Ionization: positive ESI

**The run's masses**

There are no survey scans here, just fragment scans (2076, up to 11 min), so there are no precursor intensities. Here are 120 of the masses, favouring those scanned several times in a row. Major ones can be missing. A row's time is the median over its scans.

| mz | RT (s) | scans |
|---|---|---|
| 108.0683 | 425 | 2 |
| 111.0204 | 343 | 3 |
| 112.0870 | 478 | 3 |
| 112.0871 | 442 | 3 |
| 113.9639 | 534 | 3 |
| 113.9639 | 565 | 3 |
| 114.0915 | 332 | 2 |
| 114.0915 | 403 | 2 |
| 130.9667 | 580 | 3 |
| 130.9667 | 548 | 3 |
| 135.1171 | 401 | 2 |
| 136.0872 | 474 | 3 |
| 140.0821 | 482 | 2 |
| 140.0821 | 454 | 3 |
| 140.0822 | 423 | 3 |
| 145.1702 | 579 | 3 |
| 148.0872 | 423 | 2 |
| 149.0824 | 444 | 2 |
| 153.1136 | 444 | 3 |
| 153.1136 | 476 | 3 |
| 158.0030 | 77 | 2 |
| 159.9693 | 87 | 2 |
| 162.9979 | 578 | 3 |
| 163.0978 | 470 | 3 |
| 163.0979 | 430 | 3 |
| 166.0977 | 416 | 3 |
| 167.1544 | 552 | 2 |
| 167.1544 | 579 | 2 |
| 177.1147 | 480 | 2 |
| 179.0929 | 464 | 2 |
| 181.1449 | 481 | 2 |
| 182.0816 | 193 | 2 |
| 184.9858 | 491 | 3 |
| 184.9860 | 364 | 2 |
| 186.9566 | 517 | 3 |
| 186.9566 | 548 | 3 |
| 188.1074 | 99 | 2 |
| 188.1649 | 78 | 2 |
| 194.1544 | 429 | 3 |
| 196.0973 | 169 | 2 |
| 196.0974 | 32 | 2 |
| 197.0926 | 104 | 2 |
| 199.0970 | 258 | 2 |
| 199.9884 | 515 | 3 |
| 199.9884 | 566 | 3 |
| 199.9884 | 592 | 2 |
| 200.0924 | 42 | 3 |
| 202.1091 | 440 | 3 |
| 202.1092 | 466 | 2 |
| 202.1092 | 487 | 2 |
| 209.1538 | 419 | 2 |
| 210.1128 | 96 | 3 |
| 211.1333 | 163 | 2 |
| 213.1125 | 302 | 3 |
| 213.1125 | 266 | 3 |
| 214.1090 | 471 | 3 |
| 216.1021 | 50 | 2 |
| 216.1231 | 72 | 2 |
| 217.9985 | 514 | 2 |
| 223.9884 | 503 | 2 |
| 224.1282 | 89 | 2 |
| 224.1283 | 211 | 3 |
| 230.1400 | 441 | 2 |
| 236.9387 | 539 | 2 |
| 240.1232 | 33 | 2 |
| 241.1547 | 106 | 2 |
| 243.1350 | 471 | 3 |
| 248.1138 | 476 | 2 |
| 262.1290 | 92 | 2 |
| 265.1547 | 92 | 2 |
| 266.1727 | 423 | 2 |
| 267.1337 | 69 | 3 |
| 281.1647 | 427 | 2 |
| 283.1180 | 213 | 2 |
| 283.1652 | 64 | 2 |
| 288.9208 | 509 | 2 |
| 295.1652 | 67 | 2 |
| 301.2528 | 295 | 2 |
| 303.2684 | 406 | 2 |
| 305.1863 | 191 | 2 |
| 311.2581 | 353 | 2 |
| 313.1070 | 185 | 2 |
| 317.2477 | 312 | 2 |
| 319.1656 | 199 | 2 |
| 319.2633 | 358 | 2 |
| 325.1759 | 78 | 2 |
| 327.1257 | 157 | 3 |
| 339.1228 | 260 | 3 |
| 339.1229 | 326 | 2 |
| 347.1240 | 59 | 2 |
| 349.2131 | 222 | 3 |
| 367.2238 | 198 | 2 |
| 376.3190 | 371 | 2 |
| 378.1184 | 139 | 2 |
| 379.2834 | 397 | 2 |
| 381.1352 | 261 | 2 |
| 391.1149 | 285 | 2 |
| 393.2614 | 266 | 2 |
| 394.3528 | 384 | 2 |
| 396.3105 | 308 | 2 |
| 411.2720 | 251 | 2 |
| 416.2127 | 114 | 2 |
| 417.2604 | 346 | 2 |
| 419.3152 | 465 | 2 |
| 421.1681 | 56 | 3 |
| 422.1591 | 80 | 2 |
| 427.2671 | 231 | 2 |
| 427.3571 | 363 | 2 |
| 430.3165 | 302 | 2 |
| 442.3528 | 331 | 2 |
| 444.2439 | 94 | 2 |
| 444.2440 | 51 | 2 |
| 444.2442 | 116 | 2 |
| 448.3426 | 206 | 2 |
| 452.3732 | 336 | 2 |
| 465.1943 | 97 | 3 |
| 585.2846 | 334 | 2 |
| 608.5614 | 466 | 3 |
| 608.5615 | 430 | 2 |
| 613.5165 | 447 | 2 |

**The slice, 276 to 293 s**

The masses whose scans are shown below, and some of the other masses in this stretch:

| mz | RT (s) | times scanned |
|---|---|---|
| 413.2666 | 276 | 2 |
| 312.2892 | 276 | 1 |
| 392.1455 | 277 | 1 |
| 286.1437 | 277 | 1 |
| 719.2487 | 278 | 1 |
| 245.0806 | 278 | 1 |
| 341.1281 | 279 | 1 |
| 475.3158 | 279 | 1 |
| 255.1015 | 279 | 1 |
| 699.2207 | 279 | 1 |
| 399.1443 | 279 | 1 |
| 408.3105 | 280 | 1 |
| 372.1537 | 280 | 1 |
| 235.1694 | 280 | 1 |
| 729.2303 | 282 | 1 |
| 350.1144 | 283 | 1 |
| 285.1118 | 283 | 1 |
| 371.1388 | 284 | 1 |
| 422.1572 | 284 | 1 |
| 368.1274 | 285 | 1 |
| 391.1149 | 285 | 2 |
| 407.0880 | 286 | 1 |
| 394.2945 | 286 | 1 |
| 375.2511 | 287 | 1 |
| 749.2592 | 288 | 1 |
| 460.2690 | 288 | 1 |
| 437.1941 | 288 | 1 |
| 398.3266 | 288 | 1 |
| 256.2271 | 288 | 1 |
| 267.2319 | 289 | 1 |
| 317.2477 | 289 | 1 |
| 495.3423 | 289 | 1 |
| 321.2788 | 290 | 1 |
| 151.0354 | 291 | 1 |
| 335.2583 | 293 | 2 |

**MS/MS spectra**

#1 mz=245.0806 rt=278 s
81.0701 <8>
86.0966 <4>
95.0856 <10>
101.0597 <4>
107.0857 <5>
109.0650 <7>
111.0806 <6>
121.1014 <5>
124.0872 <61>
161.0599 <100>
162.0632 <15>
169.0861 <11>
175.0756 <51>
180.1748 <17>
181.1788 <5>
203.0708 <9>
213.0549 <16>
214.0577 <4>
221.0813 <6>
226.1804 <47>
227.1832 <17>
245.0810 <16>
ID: Best ion formula, uncertain: C14H13O4+. This scan alone may not settle the call.

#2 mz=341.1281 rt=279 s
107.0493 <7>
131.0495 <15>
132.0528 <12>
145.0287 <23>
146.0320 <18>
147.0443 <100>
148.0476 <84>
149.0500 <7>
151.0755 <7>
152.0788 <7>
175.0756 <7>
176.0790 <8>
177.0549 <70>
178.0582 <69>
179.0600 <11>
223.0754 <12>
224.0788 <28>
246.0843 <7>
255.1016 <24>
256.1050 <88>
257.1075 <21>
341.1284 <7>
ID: Small ions: 107.0493 C7H7O+. No formula scored well. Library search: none.

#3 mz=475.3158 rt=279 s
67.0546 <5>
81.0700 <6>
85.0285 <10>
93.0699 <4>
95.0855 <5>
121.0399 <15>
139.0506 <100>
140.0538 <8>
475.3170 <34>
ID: Small ions: 139.0506 C6H7N2O2+, 85.0285 C4H5O2+, 81.0700 C6H9+. Ranked ion formulas (unconfirmed): C27H43N2O5+ 0.23. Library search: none.

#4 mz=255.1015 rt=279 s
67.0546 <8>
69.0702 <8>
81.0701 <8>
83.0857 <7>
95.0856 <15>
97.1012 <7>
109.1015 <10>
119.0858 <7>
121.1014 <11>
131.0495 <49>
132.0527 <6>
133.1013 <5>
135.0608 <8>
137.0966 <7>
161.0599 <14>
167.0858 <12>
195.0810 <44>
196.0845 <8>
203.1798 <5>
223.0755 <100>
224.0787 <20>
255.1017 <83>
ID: The ion is C16H15O3+. Estimated probability 1.00.
Peak assignments: m/z 255.1017 precursor; m/z 223.0755 C15H11O2+ (CH4O lost); m/z 195.0810 C14H11O+ (C2H4O2 lost); m/z 167.0858 C13H11+ (C3H4O3 lost); m/z 161.0599 C10H9O2+ (C6H6O lost); m/z 131.0495 C9H7O+; m/z 119.0858 C9H11+; m/z 81.0701 C6H9+; m/z 69.0702 C5H9+; m/z 67.0546 C5H7+

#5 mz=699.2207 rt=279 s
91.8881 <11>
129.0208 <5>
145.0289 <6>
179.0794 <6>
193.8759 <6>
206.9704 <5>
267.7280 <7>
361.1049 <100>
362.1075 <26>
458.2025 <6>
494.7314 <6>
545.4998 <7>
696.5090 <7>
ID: Best ion formula, uncertain: C40H36NaO10+. Estimated probability 0.70.
Peak assignments: m/z 361.1049 C20H18NaO5+; m/z 145.0289 C9H5O2+

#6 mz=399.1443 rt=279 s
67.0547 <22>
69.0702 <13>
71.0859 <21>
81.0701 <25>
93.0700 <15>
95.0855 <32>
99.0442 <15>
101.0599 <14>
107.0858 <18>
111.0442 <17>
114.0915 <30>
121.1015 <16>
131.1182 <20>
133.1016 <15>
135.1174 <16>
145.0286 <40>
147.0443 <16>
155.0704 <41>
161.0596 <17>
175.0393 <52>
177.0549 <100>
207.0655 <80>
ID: Best ion formula, uncertain: C22H23O7+. Estimated probability 0.64.
Peak assignments: m/z 207.0655 C11H11O4+; m/z 177.0549 C10H9O3+; m/z 175.0393 C10H7O3+; m/z 161.0596 C10H9O2+; m/z 155.0704 C8H11O3+; m/z 147.0443 C9H7O2+; m/z 145.0286 C9H5O2+; m/z 135.1174 C10H15+; m/z 133.1016 C10H13+; m/z 121.1015 C9H13+; m/z 111.0442 C6H7O2+; m/z 107.0858 C8H11+; m/z 101.0599 C5H9O2+; m/z 99.0442 C5H7O2+; m/z 95.0855 C7H11+; m/z 93.0700 C7H9+; m/z 81.0701 C6H9+; m/z 71.0859 C5H11+; m/z 69.0702 C5H9+; m/z 67.0547 C5H7+
Structure candidates for C22H22O7 [M+H]+, most likely first: 20% 5'-Methoxycurcumin, COc1cc(C=CC(=O)CC(=O)C=Cc2cc(OC)c(O)c(OC)c2)ccc1O; 7% COCOc1cccc(O)c1C=CC(=O)CC(=O)C=Cc1ccc(O)c(OC)c1; 6% COCOc1cccc(O)c1C=CC(=O)CC(=O)C=Cc1ccc(OC)c(O)c1; 4% COCOc1cc(C=CC(=O)CC(=O)C=Cc2ccc(O)c(OC)c2)ccc1O; 3% COc1ccc(C=CC(=O)CC(=O)C=Cc2cc(OC)c(O)c(OC)c2)cc1O; 60% none of these

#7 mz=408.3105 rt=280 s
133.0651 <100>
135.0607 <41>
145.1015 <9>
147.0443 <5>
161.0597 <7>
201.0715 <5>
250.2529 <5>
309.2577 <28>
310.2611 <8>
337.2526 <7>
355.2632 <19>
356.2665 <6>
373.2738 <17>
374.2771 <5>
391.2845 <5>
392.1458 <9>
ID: Best ion formula, uncertain: C24H42NO4+. Estimated probability 0.86. Likely class: Steroids and steroid derivatives.
Peak assignments: m/z 391.2845 C24H39O4+ (NH3 lost); m/z 373.2738 C24H37O3+ (H2O + NH3 lost); m/z 355.2632 C24H35O2+ (2 H2O + NH3 lost); m/z 337.2526 C24H33O+; m/z 309.2577 C23H33+; m/z 250.2529 C17H32N+; m/z 161.0597 C10H9O2+; m/z 147.0443 C9H7O2+; m/z 145.1015 C11H13+; m/z 133.0651 C9H9O+
Structure candidates for C24H38O4 [M+NH4]+, most likely first: 26% 3a,7k-chenodeoxy-cholic-acid, CC(CCC(=O)O)C1CCC2C3C(=O)CC4CC(O)CCC4(C)C3CCC12C; 12% 12-Ketolithocholic acid, CC(CCC(=O)O)C1CCC2C3CCC4CC(O)CCC4(C)C3CC(=O)C12C; 11% 7alpha-hydroxy-3-oxo-5beta-cholan-24-oate, CC(CCC(=O)O)C1CCC2C3C(O)CC4CC(=O)CCC4(C)C3CCC12C; 3% CC(CCC(=O)O)C1CCC2C3CC(=O)C4CC(O)CCC4(C)C3CCC12C; 48% none of these

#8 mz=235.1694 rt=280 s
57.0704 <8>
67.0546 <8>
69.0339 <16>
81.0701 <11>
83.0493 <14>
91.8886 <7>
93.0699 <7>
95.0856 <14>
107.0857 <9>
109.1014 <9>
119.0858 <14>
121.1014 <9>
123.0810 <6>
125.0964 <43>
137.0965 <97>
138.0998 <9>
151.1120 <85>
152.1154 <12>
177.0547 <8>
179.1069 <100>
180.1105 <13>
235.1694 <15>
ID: Likely formula C15H22O2 ([M+H]+, ion C15H23O2+). Estimated probability 0.71.
Peak assignments: m/z 235.1694 precursor; m/z 179.1069 C11H15O2+ (C4H8 lost); m/z 151.1120 C10H15O+ (C5H8O lost); m/z 137.0965 C9H13O+ (C6H10O lost); m/z 125.0964 C8H13O+; m/z 123.0810 C8H11O+; m/z 121.1014 C9H13+; m/z 119.0858 C9H11+; m/z 109.1014 C8H13+; m/z 107.0857 C8H11+; m/z 95.0856 C7H11+; m/z 93.0699 C7H9+; m/z 83.0493 C5H7O+; m/z 81.0701 C6H9+; m/z 69.0339 C4H5O+; m/z 67.0546 C5H7+; m/z 57.0704 C4H9+
Structure candidates for C15H22O2 [M+H]+, most likely first: 25% CC(C)=CC(=O)CC(C)C1CCC(C)=CC1=O; 4% 3,7,11-trimethyl-9-oxododeca-2,7,10-trienal, CC(C)=CC(=O)C=C(C)CCCC(C)=CC=O; 3% CC(C)=CC(=O)CC1(C)C2CCC1(C)C(=O)C2; 68% none of these

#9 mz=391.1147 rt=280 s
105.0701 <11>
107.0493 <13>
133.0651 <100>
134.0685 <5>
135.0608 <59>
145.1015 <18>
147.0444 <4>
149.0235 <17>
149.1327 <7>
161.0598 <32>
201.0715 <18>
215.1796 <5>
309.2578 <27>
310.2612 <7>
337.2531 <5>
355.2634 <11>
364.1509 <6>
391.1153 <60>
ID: Likely formula C21H20O6 ([M+Na]+, ion C21H20NaO6+). This scan alone may not settle the call. Estimated probability 0.74.
Peak assignments: m/z 391.1153 precursor; m/z 161.0598 C10H9O2+; m/z 149.0235 C8H5O3+; m/z 147.0444 C9H7O2+; m/z 145.1015 C11H13+; m/z 133.0651 C9H9O+; m/z 107.0493 C7H7O+; m/z 105.0701 C8H9+
Structure candidates for C21H20O6 [M+Na]+, most likely first: 15% curcumin, COc1cc(C=CC(=O)CC(=O)C=Cc2ccc(O)c(OC)c2)ccc1O; 85% none of these

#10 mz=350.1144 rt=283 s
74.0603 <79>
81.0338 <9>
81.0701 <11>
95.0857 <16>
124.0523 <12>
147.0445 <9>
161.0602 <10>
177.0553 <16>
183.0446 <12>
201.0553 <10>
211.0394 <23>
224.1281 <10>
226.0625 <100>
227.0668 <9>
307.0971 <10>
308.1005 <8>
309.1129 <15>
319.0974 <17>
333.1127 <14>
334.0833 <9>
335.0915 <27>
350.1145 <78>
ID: Small ions: 95.0857 C7H11+, 81.0701 C6H9+, 81.0338 C5H5O+, 74.0603 C3H8NO+. Ranked ion formulas (unconfirmed): C14H21N3NaO4S+ 0.12; C17H21NO5P+ 0.10. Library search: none.

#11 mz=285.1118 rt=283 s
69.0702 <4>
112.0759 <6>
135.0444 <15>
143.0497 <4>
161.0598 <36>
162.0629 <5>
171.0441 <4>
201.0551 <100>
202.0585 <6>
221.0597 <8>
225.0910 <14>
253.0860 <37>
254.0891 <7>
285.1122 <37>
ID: Tentatively guaiacyl chalcone, COc1cc(C=CC(O)c2ccc(O)c(OC)c2)ccc1O or a related isomer (C17H18O5, [M+H-H2O]+). Estimated probability 0.50.
Peak assignments: m/z 285.1122 precursor; m/z 253.0860 C16H13O3+ (CH4O lost); m/z 225.0910 C15H13O2+ (C2H4O2 lost); m/z 221.0597 C15H9O2+; m/z 201.0551 C12H9O3+ (C5H8O lost); m/z 171.0441 C11H7O2+; m/z 161.0598 C10H9O2+; m/z 143.0497 C10H7O+; m/z 135.0444 C8H7O2+; m/z 69.0702 C5H9+
Structure candidates, most likely first: 41% guaiacyl chalcone, COc1cc(C=CC(O)c2ccc(O)c(OC)c2)ccc1O as [M+H-H2O]+; 8% COc1cc(C=C=Cc2ccc(O)c(OC)c2)ccc1O as [M+H]+; 51% none of these

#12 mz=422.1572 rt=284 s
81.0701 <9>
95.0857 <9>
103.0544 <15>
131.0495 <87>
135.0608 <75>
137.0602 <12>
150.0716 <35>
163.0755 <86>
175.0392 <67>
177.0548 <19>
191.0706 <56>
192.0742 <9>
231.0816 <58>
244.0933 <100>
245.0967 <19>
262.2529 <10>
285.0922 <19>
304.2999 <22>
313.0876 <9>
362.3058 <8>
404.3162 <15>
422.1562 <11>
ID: Likely formula C25H21F2NO3 ([M+H]+, ion C25H22F2NO3+). Estimated probability 0.91.
Peak assignments: m/z 422.1562 precursor; m/z 244.0933 C15H12F2N+; m/z 191.0706 C11H11O3+; m/z 177.0548 C10H9O3+; m/z 175.0392 C10H7O3+; m/z 163.0755 C10H11O2+; m/z 150.0716 C9H9FN+; m/z 135.0608 C9H8F+; m/z 103.0544 C8H7+; m/z 95.0857 C7H11+; m/z 81.0701 C6H9+

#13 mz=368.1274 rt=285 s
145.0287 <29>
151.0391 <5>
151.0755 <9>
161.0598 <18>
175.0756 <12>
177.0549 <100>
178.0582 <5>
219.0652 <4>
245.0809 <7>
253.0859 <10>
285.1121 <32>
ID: Ranked ion formulas (unconfirmed): C16H22N3O5S+ 0.80. The first would be C16H21N3O5S as [M+H]+. Assuming C16H22N3O5S+: peaks explained: 253.0859 C8H17N2O5S+, 245.0809 C14H13O4+, 219.0652 C12H11O4+, 177.0549 C10H9O3+, 175.0756 C11H11O2+, 161.0598 C10H9O2+, 151.0755 C9H11O2+, 151.0391 C8H7O3+, 145.0287 C9H5O2+. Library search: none.

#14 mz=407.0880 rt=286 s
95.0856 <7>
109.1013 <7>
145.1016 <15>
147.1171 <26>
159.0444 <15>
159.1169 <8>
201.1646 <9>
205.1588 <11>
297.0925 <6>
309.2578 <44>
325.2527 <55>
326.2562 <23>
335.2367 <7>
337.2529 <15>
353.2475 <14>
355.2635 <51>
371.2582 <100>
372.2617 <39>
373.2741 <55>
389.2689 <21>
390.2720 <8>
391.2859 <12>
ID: Comes out with scan 9, and the two masses fit one molecule, C21H20O6, as [M+Na]+ there and [M+K]+ here. Going by this scan only: Small ions: 159.1169 C12H15+, 147.1171 C11H15+, 145.1016 C11H13+, 109.1013 C8H13+, 95.0856 C7H11+. No formula scored well. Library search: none.

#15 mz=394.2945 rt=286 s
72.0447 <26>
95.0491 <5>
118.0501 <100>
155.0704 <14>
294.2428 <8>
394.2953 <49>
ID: Best ion formula, uncertain: C23H40NO4+. Estimated probability 0.71.
Peak assignments: m/z 394.2953 precursor; m/z 294.2428 C18H32NO2+; m/z 155.0704 C8H11O3+; m/z 118.0501 C4H8NO3+; m/z 95.0491 C6H7O+; m/z 72.0447 C3H6NO+

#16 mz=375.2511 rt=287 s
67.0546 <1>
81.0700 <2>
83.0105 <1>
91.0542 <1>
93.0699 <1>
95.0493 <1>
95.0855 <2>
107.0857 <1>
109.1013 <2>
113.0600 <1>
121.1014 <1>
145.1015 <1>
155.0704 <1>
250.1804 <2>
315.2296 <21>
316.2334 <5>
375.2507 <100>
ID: Likely formula C21H36O4 ([M+Na]+, ion C21H36NaO4+). Estimated probability 0.93.
Peak assignments: m/z 375.2507 precursor; m/z 315.2296 C19H32NaO2+ (C2H4O2 lost); m/z 155.0704 C8H11O3+; m/z 145.1015 C11H13+; m/z 121.1014 C9H13+; m/z 113.0600 C6H9O2+; m/z 109.1013 C8H13+; m/z 107.0857 C8H11+; m/z 95.0855 C7H11+; m/z 95.0493 C6H7O+; m/z 93.0699 C7H9+; m/z 91.0542 C7H7+; m/z 83.0105 C2H4NaO2+; m/z 81.0700 C6H9+; m/z 67.0546 C5H7+

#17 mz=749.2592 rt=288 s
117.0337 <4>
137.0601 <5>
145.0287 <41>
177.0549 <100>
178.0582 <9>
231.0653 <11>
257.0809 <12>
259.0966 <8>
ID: Best ion formula, uncertain: C43H41O12+. Estimated probability 0.53.
Peak assignments: m/z 259.0966 C15H15O4+; m/z 257.0809 C15H13O4+; m/z 231.0653 C13H11O4+; m/z 177.0549 C10H9O3+; m/z 145.0287 C9H5O2+; m/z 137.0601 C8H9O2+; m/z 117.0337 C8H5O+

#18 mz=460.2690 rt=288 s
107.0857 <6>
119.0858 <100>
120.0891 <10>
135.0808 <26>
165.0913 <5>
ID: Ranked ion formulas (unconfirmed): C26H38NO6+ 0.75. Assuming C26H38NO6+: fragment formulas: 165.0913 C10H13O2+, 135.0808 C9H11O+, 119.0858 C9H11+, 107.0857 C8H11+. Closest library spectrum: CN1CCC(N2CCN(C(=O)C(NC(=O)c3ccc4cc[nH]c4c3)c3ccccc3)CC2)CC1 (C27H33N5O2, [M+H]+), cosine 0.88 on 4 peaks; too weak to name it.

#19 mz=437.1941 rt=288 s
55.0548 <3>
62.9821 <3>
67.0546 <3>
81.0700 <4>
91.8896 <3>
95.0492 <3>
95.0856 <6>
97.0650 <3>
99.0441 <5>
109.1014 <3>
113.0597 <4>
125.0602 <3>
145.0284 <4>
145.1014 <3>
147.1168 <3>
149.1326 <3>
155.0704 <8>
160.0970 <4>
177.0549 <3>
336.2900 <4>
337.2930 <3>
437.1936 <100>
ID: Tentatively Eplerenone, COC(=O)C1CC2=CC(=O)CCC2(C)C23OC2CC2(C)C(CCC24CCC(=O)O4)C13 or a related isomer (C24H30O6, [M+Na]+). This scan alone may not settle the call. Estimated probability 0.51.
Peak assignments: m/z 437.1936 precursor; m/z 177.0549 C10H9O3+; m/z 155.0704 C8H11O3+; m/z 149.1326 C11H17+; m/z 147.1168 C11H15+; m/z 145.1014 C11H13+; m/z 145.0284 C9H5O2+; m/z 125.0602 C7H9O2+; m/z 113.0597 C6H9O2+; m/z 109.1014 C8H13+; m/z 99.0441 C5H7O2+; m/z 97.0650 C6H9O+; m/z 95.0856 C7H11+; m/z 95.0492 C6H7O+; m/z 81.0700 C6H9+; m/z 67.0546 C5H7+; m/z 55.0548 C4H7+
Structure candidates for C24H30O6 [M+Na]+, most likely first: 21% Eplerenone, COC(=O)C1CC2=CC(=O)CCC2(C)C23OC2CC2(C)C(CCC24CCC(=O)O4)C13; 79% none of these

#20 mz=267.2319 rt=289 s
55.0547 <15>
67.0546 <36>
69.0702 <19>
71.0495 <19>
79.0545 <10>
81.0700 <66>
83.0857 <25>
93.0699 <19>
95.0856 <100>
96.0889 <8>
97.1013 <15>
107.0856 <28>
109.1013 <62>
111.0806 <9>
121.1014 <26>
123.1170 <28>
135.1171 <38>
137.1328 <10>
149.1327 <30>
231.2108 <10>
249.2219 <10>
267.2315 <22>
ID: The ion is C17H31O2+. Estimated probability 1.00.
Peak assignments: m/z 267.2315 precursor; m/z 249.2219 C17H29O+ (H2O lost); m/z 231.2108 C17H27+ (2 H2O lost); m/z 149.1327 C11H17+; m/z 137.1328 C10H17+; m/z 135.1171 C10H15+; m/z 123.1170 C9H15+; m/z 121.1014 C9H13+; m/z 111.0806 C7H11O+; m/z 109.1013 C8H13+; m/z 107.0856 C8H11+; m/z 97.1013 C7H13+; m/z 95.0856 C7H11+; m/z 93.0699 C7H9+; m/z 83.0857 C6H11+; m/z 81.0700 C6H9+; m/z 79.0545 C6H7+; m/z 71.0495 C4H7O+; m/z 69.0702 C5H9+; m/z 67.0546 C5H7+; m/z 55.0547 C4H7+

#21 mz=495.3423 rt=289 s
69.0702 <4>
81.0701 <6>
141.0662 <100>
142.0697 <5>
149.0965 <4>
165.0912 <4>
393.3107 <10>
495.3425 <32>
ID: Small ions: 141.0662 C6H9N2O2+, 81.0701 C6H9+. Ranked ion formulas (unconfirmed): C27H47N2O6+ 0.24. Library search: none.

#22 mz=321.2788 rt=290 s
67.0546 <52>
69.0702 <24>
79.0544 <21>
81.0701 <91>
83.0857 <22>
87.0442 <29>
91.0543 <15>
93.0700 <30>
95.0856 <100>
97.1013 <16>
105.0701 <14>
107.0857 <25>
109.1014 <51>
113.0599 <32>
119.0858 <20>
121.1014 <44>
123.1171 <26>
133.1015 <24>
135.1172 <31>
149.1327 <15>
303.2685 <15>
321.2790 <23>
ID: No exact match. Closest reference: FA 18:2;O ([M+H-H2O]+ 279.2319), shifted by +42.0470 (+C3H6). That gives C21H37O2+. Suggests C3H6 more (longer chain). The formula is firmer than the structure.
Peak assignments: m/z 321.2790 precursor; m/z 303.2685 C21H35O+ (H2O lost); m/z 149.1327 C11H17+; m/z 135.1172 C10H15+; m/z 133.1015 C10H13+; m/z 123.1171 C9H15+; m/z 121.1014 C9H13+; m/z 119.0858 C9H11+; m/z 109.1014 C8H13+; m/z 107.0857 C8H11+; m/z 105.0701 C8H9+; m/z 97.1013 C7H13+; m/z 95.0856 C7H11+; m/z 93.0700 C7H9+; m/z 91.0543 C7H7+; m/z 83.0857 C6H11+; m/z 81.0701 C6H9+; m/z 79.0544 C6H7+; m/z 69.0702 C5H9+; m/z 67.0546 C5H7+

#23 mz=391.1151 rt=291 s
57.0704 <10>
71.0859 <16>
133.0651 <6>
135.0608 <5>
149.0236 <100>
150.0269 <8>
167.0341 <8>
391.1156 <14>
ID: Likely formula C21H20O6 ([M+Na]+, ion C21H20NaO6+). Estimated probability 0.90.
Peak assignments: m/z 391.1156 precursor; m/z 167.0341 C8H7O4+; m/z 149.0236 C8H5O3+; m/z 133.0651 C9H9O+; m/z 71.0859 C5H11+; m/z 57.0704 C4H9+
Structure candidates for C21H20O6 [M+Na]+, most likely first: 18% curcumin, COc1cc(C=CC(=O)CC(=O)C=Cc2ccc(O)c(OC)c2)ccc1O; 82% none of these

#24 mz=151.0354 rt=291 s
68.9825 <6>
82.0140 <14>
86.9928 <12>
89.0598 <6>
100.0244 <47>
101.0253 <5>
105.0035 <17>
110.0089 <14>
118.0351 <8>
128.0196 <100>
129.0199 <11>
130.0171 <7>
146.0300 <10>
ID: Reads as magnesium adduct ion (MgC5H7N2O2+). Estimated probability 0.79.

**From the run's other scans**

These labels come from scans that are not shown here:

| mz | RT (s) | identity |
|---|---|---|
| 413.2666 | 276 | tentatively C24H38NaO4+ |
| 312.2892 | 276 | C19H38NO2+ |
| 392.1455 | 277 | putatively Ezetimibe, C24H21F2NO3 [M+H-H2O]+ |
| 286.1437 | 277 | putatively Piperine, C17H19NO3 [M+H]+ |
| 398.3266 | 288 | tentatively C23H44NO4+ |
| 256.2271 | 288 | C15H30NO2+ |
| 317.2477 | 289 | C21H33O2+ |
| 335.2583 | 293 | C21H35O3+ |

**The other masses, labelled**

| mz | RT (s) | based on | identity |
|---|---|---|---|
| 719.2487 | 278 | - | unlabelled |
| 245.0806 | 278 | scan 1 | tentatively C14H13O4+ |
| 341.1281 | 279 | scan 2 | unlabelled |
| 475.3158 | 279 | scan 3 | unlabelled |
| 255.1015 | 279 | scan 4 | C16H15O3+ |
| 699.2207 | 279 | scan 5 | tentatively C40H36NaO10+ |
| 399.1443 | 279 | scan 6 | tentatively C22H23O7+ |
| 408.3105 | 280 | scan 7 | tentatively C24H42NO4+ |
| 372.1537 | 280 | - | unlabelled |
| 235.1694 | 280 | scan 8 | probably C15H22O2 [M+H]+ |
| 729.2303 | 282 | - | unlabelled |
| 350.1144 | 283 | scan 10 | unlabelled |
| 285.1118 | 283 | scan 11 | tentatively guaiacyl chalcone or an isomer, C17H18O5 [M+H-H2O]+ |
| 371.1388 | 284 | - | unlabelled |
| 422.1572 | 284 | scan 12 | probably C25H21F2NO3 [M+H]+ |
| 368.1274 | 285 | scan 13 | unlabelled |
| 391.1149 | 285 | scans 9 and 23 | probably C21H20O6 [M+Na]+ |
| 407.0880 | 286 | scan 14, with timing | probably [M+K]+ of the molecule that gives 391.1149 (C21H20O6) |
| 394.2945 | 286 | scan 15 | tentatively C23H40NO4+ |
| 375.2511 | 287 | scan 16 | probably C21H36O4 [M+Na]+ |
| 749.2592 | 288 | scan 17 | tentatively C43H41O12+ |
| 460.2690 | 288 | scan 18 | unlabelled |
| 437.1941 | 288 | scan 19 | tentatively Eplerenone or an isomer, C24H30O6 [M+Na]+ |
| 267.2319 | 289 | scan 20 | C17H31O2+ |
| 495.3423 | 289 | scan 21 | unlabelled |
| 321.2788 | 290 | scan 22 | C21H37O2+ |
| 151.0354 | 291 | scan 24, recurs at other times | probably a magnesium adduct ion (perhaps background, or a peak's tail) |

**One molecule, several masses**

- At 285 s, 2 masses probably come from one molecule, C21H20O6: 391.1149 [M+Na]+ and 407.0880 [M+K]+.